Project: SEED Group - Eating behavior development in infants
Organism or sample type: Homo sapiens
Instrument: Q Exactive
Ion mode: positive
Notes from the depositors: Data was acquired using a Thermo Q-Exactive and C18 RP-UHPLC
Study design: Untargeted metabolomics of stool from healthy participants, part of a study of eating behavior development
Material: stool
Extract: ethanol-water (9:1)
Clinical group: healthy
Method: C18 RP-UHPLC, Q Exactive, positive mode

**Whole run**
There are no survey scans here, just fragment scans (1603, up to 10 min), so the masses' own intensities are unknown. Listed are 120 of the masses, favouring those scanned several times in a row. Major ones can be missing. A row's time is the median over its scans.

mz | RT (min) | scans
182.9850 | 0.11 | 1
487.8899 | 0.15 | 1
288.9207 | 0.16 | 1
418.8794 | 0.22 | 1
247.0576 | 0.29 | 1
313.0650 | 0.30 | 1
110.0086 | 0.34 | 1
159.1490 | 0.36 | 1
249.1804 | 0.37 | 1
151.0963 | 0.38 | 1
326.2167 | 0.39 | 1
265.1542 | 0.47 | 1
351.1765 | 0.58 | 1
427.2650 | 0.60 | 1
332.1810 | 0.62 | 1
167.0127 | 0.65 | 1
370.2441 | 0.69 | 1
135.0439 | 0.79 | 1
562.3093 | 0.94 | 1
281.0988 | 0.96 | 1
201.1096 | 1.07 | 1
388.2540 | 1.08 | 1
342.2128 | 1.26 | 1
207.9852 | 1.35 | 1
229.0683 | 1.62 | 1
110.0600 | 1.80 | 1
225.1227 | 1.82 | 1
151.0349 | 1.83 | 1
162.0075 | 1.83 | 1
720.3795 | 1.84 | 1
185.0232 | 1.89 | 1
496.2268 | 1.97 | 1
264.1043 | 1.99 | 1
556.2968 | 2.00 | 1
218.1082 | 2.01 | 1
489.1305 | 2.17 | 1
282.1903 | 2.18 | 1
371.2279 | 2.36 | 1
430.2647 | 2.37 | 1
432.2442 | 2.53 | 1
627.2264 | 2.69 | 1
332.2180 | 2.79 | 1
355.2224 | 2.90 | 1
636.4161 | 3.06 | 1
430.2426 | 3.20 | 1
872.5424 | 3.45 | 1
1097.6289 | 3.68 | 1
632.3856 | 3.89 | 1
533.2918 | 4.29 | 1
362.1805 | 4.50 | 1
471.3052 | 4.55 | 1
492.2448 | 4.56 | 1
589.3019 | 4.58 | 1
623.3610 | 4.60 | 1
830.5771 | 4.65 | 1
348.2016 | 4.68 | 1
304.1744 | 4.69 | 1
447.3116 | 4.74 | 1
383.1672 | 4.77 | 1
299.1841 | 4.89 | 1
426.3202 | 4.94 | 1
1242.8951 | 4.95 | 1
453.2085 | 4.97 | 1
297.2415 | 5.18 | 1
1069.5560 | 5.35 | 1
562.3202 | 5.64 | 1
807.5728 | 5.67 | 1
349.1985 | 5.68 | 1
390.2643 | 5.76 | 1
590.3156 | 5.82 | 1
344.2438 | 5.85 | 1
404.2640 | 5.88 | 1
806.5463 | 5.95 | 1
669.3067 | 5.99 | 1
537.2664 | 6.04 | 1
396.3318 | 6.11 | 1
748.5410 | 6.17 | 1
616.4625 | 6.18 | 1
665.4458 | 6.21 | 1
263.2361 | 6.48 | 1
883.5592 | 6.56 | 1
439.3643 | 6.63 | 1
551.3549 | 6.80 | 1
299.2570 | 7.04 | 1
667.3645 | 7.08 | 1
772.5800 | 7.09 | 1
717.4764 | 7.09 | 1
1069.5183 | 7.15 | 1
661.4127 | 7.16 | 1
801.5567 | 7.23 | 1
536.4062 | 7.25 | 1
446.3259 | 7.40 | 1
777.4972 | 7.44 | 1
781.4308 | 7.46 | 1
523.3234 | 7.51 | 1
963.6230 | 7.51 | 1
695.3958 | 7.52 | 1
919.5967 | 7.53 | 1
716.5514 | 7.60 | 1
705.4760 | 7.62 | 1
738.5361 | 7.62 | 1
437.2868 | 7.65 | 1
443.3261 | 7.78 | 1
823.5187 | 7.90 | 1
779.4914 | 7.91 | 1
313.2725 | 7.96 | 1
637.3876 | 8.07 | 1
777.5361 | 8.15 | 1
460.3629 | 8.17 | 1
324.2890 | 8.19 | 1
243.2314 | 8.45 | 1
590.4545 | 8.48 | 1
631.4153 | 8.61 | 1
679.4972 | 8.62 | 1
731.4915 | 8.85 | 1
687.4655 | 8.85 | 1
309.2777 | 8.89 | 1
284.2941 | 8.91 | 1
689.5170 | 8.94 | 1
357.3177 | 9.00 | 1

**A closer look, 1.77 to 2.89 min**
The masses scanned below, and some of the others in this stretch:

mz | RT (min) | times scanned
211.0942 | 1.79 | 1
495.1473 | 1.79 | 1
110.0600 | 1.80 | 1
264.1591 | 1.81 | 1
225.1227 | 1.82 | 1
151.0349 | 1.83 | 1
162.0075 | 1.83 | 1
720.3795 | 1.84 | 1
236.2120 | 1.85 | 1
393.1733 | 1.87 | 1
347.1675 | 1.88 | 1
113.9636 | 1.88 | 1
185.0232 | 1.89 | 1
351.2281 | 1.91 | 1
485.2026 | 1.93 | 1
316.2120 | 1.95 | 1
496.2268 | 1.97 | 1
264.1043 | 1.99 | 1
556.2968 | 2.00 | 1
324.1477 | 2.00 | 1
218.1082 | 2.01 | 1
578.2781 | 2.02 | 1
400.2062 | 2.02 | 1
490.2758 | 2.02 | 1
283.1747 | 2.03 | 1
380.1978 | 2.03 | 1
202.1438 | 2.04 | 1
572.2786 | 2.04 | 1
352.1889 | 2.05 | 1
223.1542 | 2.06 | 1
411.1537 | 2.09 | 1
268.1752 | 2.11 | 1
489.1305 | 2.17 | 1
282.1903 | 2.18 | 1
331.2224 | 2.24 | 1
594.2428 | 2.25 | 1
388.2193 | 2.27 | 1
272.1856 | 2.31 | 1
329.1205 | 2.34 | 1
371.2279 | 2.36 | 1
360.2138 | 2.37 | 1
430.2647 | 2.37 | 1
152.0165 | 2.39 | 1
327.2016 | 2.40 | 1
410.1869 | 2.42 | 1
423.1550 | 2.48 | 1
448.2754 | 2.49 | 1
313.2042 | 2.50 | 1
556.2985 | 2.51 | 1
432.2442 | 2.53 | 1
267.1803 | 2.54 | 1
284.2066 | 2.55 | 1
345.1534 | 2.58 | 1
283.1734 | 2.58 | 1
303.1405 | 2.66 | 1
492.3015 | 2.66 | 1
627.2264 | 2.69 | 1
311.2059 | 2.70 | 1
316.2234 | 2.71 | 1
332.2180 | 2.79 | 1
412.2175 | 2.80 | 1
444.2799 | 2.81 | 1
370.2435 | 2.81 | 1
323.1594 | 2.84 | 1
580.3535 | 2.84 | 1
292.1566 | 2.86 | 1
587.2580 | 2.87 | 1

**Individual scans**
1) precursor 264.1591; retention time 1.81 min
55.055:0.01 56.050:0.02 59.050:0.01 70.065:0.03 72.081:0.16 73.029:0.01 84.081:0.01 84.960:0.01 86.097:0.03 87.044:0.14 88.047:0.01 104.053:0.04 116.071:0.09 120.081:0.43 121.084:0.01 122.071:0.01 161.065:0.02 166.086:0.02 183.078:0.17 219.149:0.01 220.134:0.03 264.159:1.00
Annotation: Ion formula C15H22NO3+; adduct and structure open.
Assigned peaks: 70.065: C4H8N+; 72.081: C4H10N+; 86.097: C5H12N+; 87.044: C4H7O2+; 116.071: C5H10NO2+; 120.081: C8H10N+; 166.086: C9H12NO2+; 220.134: C13H18NO2+; 264.159: C15H22NO3+ precursor

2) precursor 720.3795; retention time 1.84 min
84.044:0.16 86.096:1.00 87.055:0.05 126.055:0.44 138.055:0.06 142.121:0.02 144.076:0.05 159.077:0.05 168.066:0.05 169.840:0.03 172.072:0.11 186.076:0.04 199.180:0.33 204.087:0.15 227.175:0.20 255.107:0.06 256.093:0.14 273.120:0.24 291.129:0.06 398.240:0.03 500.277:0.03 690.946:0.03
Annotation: C30H54N7O13+; most likely C30H53N7O13 as [M+H]+. No structure assigned.
Assigned peaks: 84.044: C4H6NO+; 86.096: C5H12N+; 87.055: C3H7N2O+; 126.055: C6H8NO2+; 138.055: C7H8NO2+; 144.076: C5H10N3O2+; 159.077: C6H11N2O3+; 168.066: C8H10NO3+; 172.072: C6H10N3O3+; 199.180: C11H23N2O+; 227.175: C12H23N2O2+; 255.107: C9H19O8+; 273.120: C10H17N4O5+; 291.129: C10H19N4O6+

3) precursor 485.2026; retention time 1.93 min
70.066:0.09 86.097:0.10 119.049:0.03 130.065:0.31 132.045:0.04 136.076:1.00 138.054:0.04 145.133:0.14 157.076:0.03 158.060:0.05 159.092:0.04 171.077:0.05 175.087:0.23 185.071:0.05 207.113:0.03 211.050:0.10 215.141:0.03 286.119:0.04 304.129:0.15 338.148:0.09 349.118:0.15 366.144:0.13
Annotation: Ion formula probably C24H29N4O7+.
Assigned peaks: 70.066: C4H8N+; 86.097: C5H12N+; 130.065: C9H8N+; 136.076: C8H10NO+; 145.133: C7H17N2O+; 158.060: C10H8NO+; 171.077: C7H11N2O3+; 175.087: C10H11N2O+; 185.071: C11H9N2O+; 211.050: C12H7N2O2+; 304.129: C15H18N3O4+; 338.148: C19H20N3O3+; 349.118: C20H17N2O4+; 366.144: C20H20N3O4+

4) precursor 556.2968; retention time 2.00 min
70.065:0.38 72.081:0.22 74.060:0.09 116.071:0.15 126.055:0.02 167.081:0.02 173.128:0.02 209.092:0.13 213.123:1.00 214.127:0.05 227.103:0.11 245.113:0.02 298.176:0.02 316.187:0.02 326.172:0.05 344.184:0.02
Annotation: C25H42N5O9+; most likely C25H41N5O9 as [M+H]+. No structure assigned.
Candidates for C25H41N5O9 [M+H]+, with the chance of each: 0.20 CC(=O)NC(C(=O)NC(C(=O)NC(C(=O)N1CCCC1C(=O)N1CCCC1C(=O)O)C(C)C)C(C)O)C(C)O (in silico); 0.80 none of these
Assigned peaks: 70.065: C4H8N+; 72.081: C4H10N+; 74.060: C3H8NO+; 116.071: C5H10NO2+; 209.092: C10H13N2O3+; 213.123: C10H17N2O3+; 227.103: C10H15N2O4+; 326.172: C15H24N3O5+

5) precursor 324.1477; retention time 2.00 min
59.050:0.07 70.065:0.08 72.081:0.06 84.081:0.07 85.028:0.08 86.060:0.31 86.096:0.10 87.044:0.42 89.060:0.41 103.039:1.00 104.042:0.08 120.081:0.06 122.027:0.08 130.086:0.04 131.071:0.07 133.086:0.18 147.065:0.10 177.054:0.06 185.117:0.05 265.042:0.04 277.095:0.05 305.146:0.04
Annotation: Ranked ion formulas (unconfirmed): C13H26NO6S+ 0.55. The first would be C13H25NO6S as [M+H]+. If C13H26NO6S+: assigned ions: 185.117 C10H17O3+, 177.054 C10H9O3+, 147.065 C6H11O4+, 131.071 C6H11O3+, 130.086 C6H12NO2+, 122.027 C3H8NO2S+, 120.081 C8H10N+, 103.039 C4H7O3+, 89.060 C4H9O2+, 87.044 C4H7O2+, 86.096 C5H12N+, 86.060 C4H8NO+, 85.028 C4H5O2+, 84.081 C5H10N+, 72.081 C4H10N+, 70.065 C4H8N+, 59.050 C3H7O+. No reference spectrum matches.

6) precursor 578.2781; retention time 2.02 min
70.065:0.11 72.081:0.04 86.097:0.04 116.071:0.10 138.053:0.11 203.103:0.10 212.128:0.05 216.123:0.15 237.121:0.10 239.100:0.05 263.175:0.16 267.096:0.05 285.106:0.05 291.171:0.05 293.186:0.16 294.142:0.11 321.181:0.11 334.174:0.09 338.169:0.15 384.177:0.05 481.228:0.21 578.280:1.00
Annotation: Elutes with scan 4, and the two masses fit one molecule, C25H41N5O9, as [M+H]+ there and [M+Na]+ here. Going by this scan only: Low-mass fragments fit 116.071 C5H10NO2+, 86.097 C5H12N+, 72.081 C4H10N+, 70.065 C4H8N+. Commonly read as 86.097 (leucine or isoleucine immonium), 70.065 (proline immonium), though other structures fit. No confident formula. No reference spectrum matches.

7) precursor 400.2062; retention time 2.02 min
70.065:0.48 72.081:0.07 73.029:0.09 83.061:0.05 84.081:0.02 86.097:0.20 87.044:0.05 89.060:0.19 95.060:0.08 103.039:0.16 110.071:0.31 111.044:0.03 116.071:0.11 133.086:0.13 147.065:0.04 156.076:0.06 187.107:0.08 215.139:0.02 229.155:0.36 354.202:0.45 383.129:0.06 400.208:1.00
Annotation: C18H30N3O7+; most likely C18H29N3O7 as [M+H]+. No structure assigned.
Assigned peaks: 70.065: C4H8N+; 72.081: C4H10N+; 73.029: C3H5O2+; 83.061: C4H7N2+; 84.081: C5H10N+; 86.097: C5H12N+; 87.044: C4H7O2+; 89.060: C4H9O2+; 95.060: C5H7N2+; 103.039: C4H7O3+; 110.071: C5H8N3+; 111.044: C6H7O2+; 116.071: C5H10NO2+; 147.065: C6H11O4+; 156.076: C6H10N3O2+; 187.107: C8H15N2O3+; 215.139: C10H19N2O3+; 229.155: C11H21N2O3+; 354.202: C17H28N3O5+; 400.208: C18H30N3O7+ precursor

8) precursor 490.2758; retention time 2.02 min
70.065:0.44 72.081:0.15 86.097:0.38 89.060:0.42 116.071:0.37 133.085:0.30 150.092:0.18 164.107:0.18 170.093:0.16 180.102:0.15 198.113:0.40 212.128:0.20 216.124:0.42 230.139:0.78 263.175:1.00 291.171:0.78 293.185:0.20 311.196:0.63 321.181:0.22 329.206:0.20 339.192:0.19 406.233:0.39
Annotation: C22H40N3O9+; most likely C22H39N3O9 as [M+H]+. No structure assigned.
Assigned peaks: 70.065: C4H8N+; 72.081: C4H10N+; 86.097: C5H12N+; 89.060: C4H9O2+; 116.071: C5H10NO2+; 150.092: C9H12NO+; 164.107: C10H14NO+; 170.093: C7H12N3O2+; 180.102: C10H14NO2+; 198.113: C10H16NO3+; 212.128: C11H18NO3+; 216.124: C10H18NO4+; 230.139: C11H20NO4+; 263.175: C15H23N2O2+; 293.185: C16H25N2O3+; 311.196: C16H27N2O4+; 329.206: C16H29N2O5+; 339.192: C17H27N2O5+; 406.233: C21H32N3O5+

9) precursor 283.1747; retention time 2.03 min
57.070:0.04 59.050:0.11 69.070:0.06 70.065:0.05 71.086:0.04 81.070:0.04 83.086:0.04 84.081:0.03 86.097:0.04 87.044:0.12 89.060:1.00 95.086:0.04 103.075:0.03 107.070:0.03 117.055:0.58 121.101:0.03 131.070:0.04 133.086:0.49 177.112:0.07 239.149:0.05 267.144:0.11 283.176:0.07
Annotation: [M+H]+ of C12H26O7; probably Hexaethylene glycol, OCCOCCOCCOCCOCCOCCO or a near isomer.
Candidates for C12H26O7 [M+H]+, with the chance of each: 0.49 Hexaethylene glycol, OCCOCCOCCOCCOCCOCCO; 0.51 none of these
Assigned peaks: 57.070: C4H9+; 59.050: C3H7O+; 69.070: C5H9+; 81.070: C6H9+; 87.044: C4H7O2+; 89.060: C4H9O2+; 117.055: C5H9O3+; 131.070: C6H11O3+; 177.112: C8H17O4+; 239.149: C10H23O6+; 267.144: C11H23O7+; 283.176: C12H27O7+ precursor

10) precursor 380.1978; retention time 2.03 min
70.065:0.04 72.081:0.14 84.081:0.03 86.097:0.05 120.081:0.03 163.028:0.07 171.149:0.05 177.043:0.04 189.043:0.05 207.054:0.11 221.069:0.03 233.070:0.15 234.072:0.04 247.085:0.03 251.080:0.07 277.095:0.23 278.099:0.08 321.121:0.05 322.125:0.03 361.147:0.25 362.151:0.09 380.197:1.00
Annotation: Low-mass fragments fit 120.081 C8H10N+, 86.097 C5H12N+, 84.081 C5H10N+, 72.081 C4H10N+, 70.065 C4H8N+. Commonly read as 86.097 (leucine or isoleucine immonium), though other structures fit. No confident formula. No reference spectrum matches.

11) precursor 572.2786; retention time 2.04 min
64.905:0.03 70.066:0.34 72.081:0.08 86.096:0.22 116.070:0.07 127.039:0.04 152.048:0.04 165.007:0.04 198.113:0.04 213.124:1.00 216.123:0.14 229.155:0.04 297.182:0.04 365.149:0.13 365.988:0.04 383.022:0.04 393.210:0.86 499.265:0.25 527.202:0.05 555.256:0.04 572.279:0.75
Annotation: Low-mass fragments fit 116.070 C5H10NO2+, 86.096 C5H12N+, 72.081 C4H10N+, 70.066 C4H8N+. Commonly read as 86.096 (leucine or isoleucine immonium), 70.066 (proline immonium), though other structures fit. No confident formula. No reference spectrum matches.

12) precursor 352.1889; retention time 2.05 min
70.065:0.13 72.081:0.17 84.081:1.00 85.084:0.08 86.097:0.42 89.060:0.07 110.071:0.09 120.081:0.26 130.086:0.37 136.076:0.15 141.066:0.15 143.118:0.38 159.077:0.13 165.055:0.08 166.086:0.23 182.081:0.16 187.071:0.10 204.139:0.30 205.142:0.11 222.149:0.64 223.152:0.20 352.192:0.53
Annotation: Low-mass fragments fit 141.066 C6H9N2O2+, 120.081 C8H10N+, 89.060 C4H9O2+, 86.097 C5H12N+, 84.081 C5H10N+, 72.081 C4H10N+, 70.065 C4H8N+. Commonly read as 120.081 (phenylalanine immonium), 86.097 (leucine or isoleucine immonium), 84.081 (lysine or pipecolate immonium), though other structures fit. Ranked ion formulas (unconfirmed): C14H30N3O5S+ 0.11. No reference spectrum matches.

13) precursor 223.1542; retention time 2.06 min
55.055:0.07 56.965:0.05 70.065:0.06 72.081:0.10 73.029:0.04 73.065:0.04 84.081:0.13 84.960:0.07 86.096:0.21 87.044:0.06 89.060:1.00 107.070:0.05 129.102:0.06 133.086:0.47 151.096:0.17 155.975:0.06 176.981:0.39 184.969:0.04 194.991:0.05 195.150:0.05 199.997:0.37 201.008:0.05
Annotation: Low-mass fragments fit 107.070 C4H11O3+, 89.060 C4H9O2+, 86.096 C5H12N+, 84.081 C5H10N+, 72.081 C4H10N+, 70.065 C4H8N+. Commonly read as 89.060 (polyethylene glycol unit), 86.096 (leucine or isoleucine immonium), though other structures fit. No confident formula. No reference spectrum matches.

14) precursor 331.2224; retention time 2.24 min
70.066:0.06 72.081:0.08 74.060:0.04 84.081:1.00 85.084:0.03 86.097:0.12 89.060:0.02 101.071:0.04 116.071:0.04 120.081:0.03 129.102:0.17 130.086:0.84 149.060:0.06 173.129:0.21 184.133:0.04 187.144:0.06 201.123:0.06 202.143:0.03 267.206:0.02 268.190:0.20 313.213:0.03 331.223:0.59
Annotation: C16H31N2O5+; most likely C16H30N2O5 as [M+H]+. No structure assigned.
Candidates for C16H30N2O5 [M+H]+, with the chance of each: 0.12 NC(CCCCNC(=O)CCCCCCCCC(=O)O)C(=O)O (in silico); 0.07 NCCCCC(NC(=O)CCCCCCCCC(=O)O)C(=O)O (in silico); 0.81 none of these
Assigned peaks: 70.066: C4H8N+; 72.081: C4H10N+; 84.081: C5H10N+; 86.097: C5H12N+; 101.071: C4H9N2O+; 129.102: C6H13N2O+; 130.086: C6H12NO2+; 149.060: C9H9O2+; 173.129: C8H17N2O2+; 187.144: C9H19N2O2+; 201.123: C9H17N2O3+; 268.190: C15H26NO3+; 331.223: C16H31N2O5+ precursor

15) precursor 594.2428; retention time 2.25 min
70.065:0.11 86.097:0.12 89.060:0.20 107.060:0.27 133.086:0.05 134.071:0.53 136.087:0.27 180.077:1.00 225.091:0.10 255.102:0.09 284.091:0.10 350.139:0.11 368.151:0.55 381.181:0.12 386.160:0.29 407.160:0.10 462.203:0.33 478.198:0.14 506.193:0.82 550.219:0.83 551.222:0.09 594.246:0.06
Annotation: Neutral losses: C5H8O4 to 462.203. Low-mass fragments fit 107.060 C6H7N2+, 89.060 C4H9O2+, 86.097 C5H12N+, 70.065 C4H8N+. Commonly read as 89.060 (polyethylene glycol unit), though other structures fit. No confident formula. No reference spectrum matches.

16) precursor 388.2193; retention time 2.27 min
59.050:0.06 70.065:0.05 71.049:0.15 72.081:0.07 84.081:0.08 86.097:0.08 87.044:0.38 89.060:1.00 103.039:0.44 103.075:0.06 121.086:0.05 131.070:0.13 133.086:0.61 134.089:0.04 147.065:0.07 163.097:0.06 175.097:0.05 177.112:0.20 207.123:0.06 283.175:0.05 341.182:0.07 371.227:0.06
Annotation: Ion formula probably C15H34NO10+.
Candidates for C15H30O10 [M+NH4]+, with the chance of each: 0.11 O=C(O)OCCOCCOCCOCCOCCOCCOCCO; 0.89 none of these
Assigned peaks: 59.050: C3H7O+; 71.049: C4H7O+; 87.044: C4H7O2+; 89.060: C4H9O2+; 103.039: C4H7O3+; 103.075: C5H11O2+; 121.086: C5H13O3+; 131.070: C6H11O3+; 147.065: C6H11O4+; 163.097: C7H15O4+; 175.097: C8H15O4+; 177.112: C8H17O4+; 207.123: C9H19O5+; 283.175: C12H27O7+; 341.182: C14H29O9+

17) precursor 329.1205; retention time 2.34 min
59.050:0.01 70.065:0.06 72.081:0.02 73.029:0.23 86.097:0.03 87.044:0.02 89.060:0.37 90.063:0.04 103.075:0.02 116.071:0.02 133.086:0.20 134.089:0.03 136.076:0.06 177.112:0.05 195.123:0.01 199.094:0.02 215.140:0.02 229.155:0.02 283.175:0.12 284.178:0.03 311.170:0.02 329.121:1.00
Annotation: Low-mass fragments fit 136.076 C8H10NO+, 89.060 C4H9O2+, 87.044 C4H7O2+, 86.097 C5H12N+, 73.029 C3H5O2+, 72.081 C4H10N+, 70.065 C4H8N+. Commonly read as 136.076 (tyrosine immonium), 89.060 (polyethylene glycol unit), 70.065 (proline immonium), though other structures fit. No confident formula. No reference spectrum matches.

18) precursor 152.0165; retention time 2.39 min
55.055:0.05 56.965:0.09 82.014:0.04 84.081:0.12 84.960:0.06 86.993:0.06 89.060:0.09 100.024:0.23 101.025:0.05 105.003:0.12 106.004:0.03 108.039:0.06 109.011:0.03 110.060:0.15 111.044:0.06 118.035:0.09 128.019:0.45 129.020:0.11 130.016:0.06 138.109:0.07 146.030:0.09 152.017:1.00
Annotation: No confident formula. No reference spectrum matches.

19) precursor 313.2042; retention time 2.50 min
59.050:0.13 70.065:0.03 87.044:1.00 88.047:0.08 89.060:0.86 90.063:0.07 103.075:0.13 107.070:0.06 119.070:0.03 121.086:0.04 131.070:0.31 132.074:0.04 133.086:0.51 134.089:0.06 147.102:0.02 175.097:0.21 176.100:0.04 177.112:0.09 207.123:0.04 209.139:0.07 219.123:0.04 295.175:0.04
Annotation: Low-mass fragments fit 107.070 C4H11O3+, 89.060 C4H9O2+, 87.044 C4H7O2+, 59.050 C3H7O+. Commonly read as 89.060 (polyethylene glycol unit), though other structures fit. No confident formula. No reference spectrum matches.

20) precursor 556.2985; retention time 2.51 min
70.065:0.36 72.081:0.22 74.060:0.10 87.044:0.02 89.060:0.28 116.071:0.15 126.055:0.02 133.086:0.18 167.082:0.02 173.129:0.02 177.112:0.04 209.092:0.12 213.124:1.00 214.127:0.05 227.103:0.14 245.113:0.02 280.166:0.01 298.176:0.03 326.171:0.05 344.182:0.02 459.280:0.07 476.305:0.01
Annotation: C25H42N5O9+; most likely C25H41N5O9 as [M+H]+. No structure assigned.
Candidates for C25H41N5O9 [M+H]+, with the chance of each: 0.20 CC(=O)NC(C(=O)NC(C(=O)NC(C(=O)N1CCCC1C(=O)N1CCCC1C(=O)O)C(C)C)C(C)O)C(C)O (in silico); 0.80 none of these
Assigned peaks: 70.065: C4H8N+; 72.081: C4H10N+; 74.060: C3H8NO+; 89.060: C4H9O2+; 116.071: C5H10NO2+; 177.112: C8H17O4+; 209.092: C10H13N2O3+; 213.124: C10H17N2O3+; 227.103: C10H15N2O4+; 326.171: C15H24N3O5+; 459.280: C21H39N4O7+

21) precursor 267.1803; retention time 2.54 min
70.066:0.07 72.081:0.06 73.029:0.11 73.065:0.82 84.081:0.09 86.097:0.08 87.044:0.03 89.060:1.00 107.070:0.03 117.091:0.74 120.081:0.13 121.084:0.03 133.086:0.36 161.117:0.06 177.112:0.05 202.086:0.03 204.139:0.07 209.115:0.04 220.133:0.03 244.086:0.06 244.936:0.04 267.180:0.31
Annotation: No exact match. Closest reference: 2,5,8,11,14-Pentaoxahexadecan-16-ol, COCCOCCOCCOCCOCCO ([M+H]+ 253.1646), shifted by +14.0157 (+CH2). So [M+H]+ of C12H26O6. The scaffold is a hypothesis.
Assigned peaks: 73.065: C4H9O+; 87.044: C4H7O2+; 89.060: C4H9O2+; 117.091: C6H13O2+; 161.117: C8H17O3+; 177.112: C8H17O4+; 267.180: C12H27O6+ precursor

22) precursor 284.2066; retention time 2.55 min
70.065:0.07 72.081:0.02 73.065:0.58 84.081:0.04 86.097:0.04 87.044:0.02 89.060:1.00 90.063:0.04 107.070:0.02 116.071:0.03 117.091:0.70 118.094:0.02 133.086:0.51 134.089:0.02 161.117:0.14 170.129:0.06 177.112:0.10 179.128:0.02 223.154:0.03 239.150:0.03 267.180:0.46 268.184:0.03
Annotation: Elutes with scan 21, and together they fit one molecule, C12H26O6, as [M+H]+ there and [M+NH4]+ here. Tentatively 3,6,9,12,15-Pentaoxaheptadecan-1-ol, CCOCCOCCOCCOCCOCCO (C12H26O6, [M+NH4]+).
Candidates for C12H26O6 [M+NH4]+, with the chance of each: 0.62 3,6,9,12,15-Pentaoxaheptadecan-1-ol, CCOCCOCCOCCOCCOCCO; 0.38 none of these
Assigned peaks: 73.065: C4H9O+; 89.060: C4H9O2+; 117.091: C6H13O2+; 267.180: C12H27O6+

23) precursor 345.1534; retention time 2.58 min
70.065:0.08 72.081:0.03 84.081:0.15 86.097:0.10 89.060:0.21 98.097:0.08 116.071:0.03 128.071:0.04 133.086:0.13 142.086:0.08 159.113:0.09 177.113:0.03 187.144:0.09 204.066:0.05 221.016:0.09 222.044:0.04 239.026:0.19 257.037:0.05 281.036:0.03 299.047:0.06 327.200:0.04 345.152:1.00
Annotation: Low-mass fragments fit 142.086 C7H12NO2+, 128.071 C6H10NO2+, 116.071 C5H10NO2+, 98.097 C6H12N+, 89.060 C4H9O2+, 86.097 C5H12N+, 84.081 C5H10N+, 72.081 C4H10N+, 70.065 C4H8N+. Commonly read as 89.060 (polyethylene glycol unit), 86.097 (leucine or isoleucine immonium), 84.081 (lysine or pipecolate immonium), though other structures fit. No confident formula. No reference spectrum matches.

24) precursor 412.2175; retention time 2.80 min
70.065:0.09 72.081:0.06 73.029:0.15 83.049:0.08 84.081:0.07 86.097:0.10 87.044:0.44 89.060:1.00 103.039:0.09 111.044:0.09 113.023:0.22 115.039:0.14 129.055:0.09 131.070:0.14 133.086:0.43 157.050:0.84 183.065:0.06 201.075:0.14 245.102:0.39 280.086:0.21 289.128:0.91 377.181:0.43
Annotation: C17H34NO10+; most likely C17H30O10 as [M+NH4]+. No structure assigned.
Assigned peaks: 73.029: C3H5O2+; 83.049: C5H7O+; 87.044: C4H7O2+; 89.060: C4H9O2+; 103.039: C4H7O3+; 111.044: C6H7O2+; 113.023: C5H5O3+; 115.039: C5H7O3+; 129.055: C6H9O3+; 131.070: C6H11O3+; 157.050: C7H9O4+; 183.065: C9H11O4+; 201.075: C9H13O5+; 377.181: C17H29O9+

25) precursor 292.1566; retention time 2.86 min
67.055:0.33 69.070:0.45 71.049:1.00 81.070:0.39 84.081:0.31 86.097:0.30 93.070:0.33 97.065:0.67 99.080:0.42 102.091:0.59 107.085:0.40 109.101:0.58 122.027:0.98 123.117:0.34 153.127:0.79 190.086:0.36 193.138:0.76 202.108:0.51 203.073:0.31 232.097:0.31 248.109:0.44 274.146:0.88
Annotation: C13H26NO4S+; most likely C13H25NO4S as [M+H]+. No structure assigned.
Assigned peaks: 67.055: C5H7+; 69.070: C5H9+; 71.049: C4H7O+; 81.070: C6H9+; 84.081: C5H10N+; 86.097: C5H12N+; 93.070: C7H9+; 97.065: C6H9O+; 99.080: C6H11O+; 102.091: C5H12NO+; 107.085: C8H11+; 109.101: C8H13+; 122.027: C3H8NO2S+; 123.117: C9H15+; 153.127: C10H17O+; 202.108: C9H16NO4+; 203.073: C9H15O3S+; 274.146: C13H24NO3S+

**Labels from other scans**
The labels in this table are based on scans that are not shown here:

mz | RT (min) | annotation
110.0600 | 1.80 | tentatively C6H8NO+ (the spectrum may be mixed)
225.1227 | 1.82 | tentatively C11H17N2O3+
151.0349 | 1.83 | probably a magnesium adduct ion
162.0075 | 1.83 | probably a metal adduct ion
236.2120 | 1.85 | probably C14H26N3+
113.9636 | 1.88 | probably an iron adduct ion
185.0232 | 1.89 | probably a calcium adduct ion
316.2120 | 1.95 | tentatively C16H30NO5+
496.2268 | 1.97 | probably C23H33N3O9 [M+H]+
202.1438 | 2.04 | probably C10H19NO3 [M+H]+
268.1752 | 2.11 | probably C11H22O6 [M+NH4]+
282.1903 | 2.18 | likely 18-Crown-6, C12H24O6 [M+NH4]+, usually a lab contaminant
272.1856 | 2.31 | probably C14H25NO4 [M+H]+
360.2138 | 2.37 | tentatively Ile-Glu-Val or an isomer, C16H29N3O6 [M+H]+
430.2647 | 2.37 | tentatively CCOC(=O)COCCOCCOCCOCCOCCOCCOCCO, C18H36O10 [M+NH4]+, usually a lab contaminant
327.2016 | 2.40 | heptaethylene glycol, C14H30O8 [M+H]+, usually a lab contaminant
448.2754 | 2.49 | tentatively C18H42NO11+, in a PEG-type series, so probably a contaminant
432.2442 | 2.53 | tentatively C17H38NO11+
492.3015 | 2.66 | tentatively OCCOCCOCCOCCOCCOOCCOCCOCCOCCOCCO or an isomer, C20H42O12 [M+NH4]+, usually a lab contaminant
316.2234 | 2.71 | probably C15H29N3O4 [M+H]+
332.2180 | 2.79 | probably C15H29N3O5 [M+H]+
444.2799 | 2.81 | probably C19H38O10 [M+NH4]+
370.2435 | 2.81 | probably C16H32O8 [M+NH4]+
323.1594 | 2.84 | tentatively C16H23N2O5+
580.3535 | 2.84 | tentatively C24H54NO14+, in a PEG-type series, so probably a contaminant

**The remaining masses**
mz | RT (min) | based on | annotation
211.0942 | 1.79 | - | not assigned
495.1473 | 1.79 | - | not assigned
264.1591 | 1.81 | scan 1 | C15H22NO3+
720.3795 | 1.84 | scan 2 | probably C30H53N7O13 [M+H]+
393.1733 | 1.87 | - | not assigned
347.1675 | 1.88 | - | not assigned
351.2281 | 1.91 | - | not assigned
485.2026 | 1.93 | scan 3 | tentatively C24H29N4O7+
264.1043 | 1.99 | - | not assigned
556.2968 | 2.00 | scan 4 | probably C25H41N5O9 [M+H]+
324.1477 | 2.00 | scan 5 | not assigned
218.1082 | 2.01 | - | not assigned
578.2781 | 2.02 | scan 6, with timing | probably [M+Na]+ of the molecule that gives 556.2968 (C25H41N5O9)
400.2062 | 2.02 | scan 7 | probably C18H29N3O7 [M+H]+
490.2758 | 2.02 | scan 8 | probably C22H39N3O9 [M+H]+
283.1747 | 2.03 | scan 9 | likely Hexaethylene glycol or an isomer, C12H26O7 [M+H]+, usually a lab contaminant
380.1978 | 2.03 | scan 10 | not assigned
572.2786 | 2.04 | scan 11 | not assigned
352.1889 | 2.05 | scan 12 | not assigned
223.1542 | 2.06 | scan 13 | not assigned
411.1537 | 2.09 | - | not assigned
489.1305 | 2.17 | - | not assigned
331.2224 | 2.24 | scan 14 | probably C16H30N2O5 [M+H]+
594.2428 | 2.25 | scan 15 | not assigned
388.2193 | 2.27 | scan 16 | tentatively C15H34NO10+
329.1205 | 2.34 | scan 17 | not assigned
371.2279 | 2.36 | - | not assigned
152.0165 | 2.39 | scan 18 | not assigned
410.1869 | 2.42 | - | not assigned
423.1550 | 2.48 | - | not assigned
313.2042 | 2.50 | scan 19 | not assigned
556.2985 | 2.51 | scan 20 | probably C25H41N5O9 [M+H]+
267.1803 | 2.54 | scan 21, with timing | probably [M+H]+ of the molecule that gives 284.2066 (tentatively 3,6,9,12,15-Pentaoxaheptadecan-1-ol), usually a lab contaminant
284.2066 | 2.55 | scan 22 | tentatively 3,6,9,12,15-Pentaoxaheptadecan-1-ol, C12H26O6 [M+NH4]+, usually a lab contaminant
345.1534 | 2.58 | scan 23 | not assigned
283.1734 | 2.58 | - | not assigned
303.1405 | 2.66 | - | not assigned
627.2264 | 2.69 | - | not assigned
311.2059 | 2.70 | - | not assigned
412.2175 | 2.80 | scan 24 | probably C17H30O10 [M+NH4]+
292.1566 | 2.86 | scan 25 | probably C13H25NO4S [M+H]+
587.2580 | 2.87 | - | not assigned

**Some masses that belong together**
- At 2.00 min, 2 masses probably come from one molecule, C25H41N5O9: 556.2968 [M+H]+ and 578.2781 [M+Na]+.
- At 2.55 min, 2 masses probably come from one molecule, tentatively 3,6,9,12,15-Pentaoxaheptadecan-1-ol (C12H26O6), usually a lab contaminant: 284.2066 [M+NH4]+ and 267.1803 [M+H]+.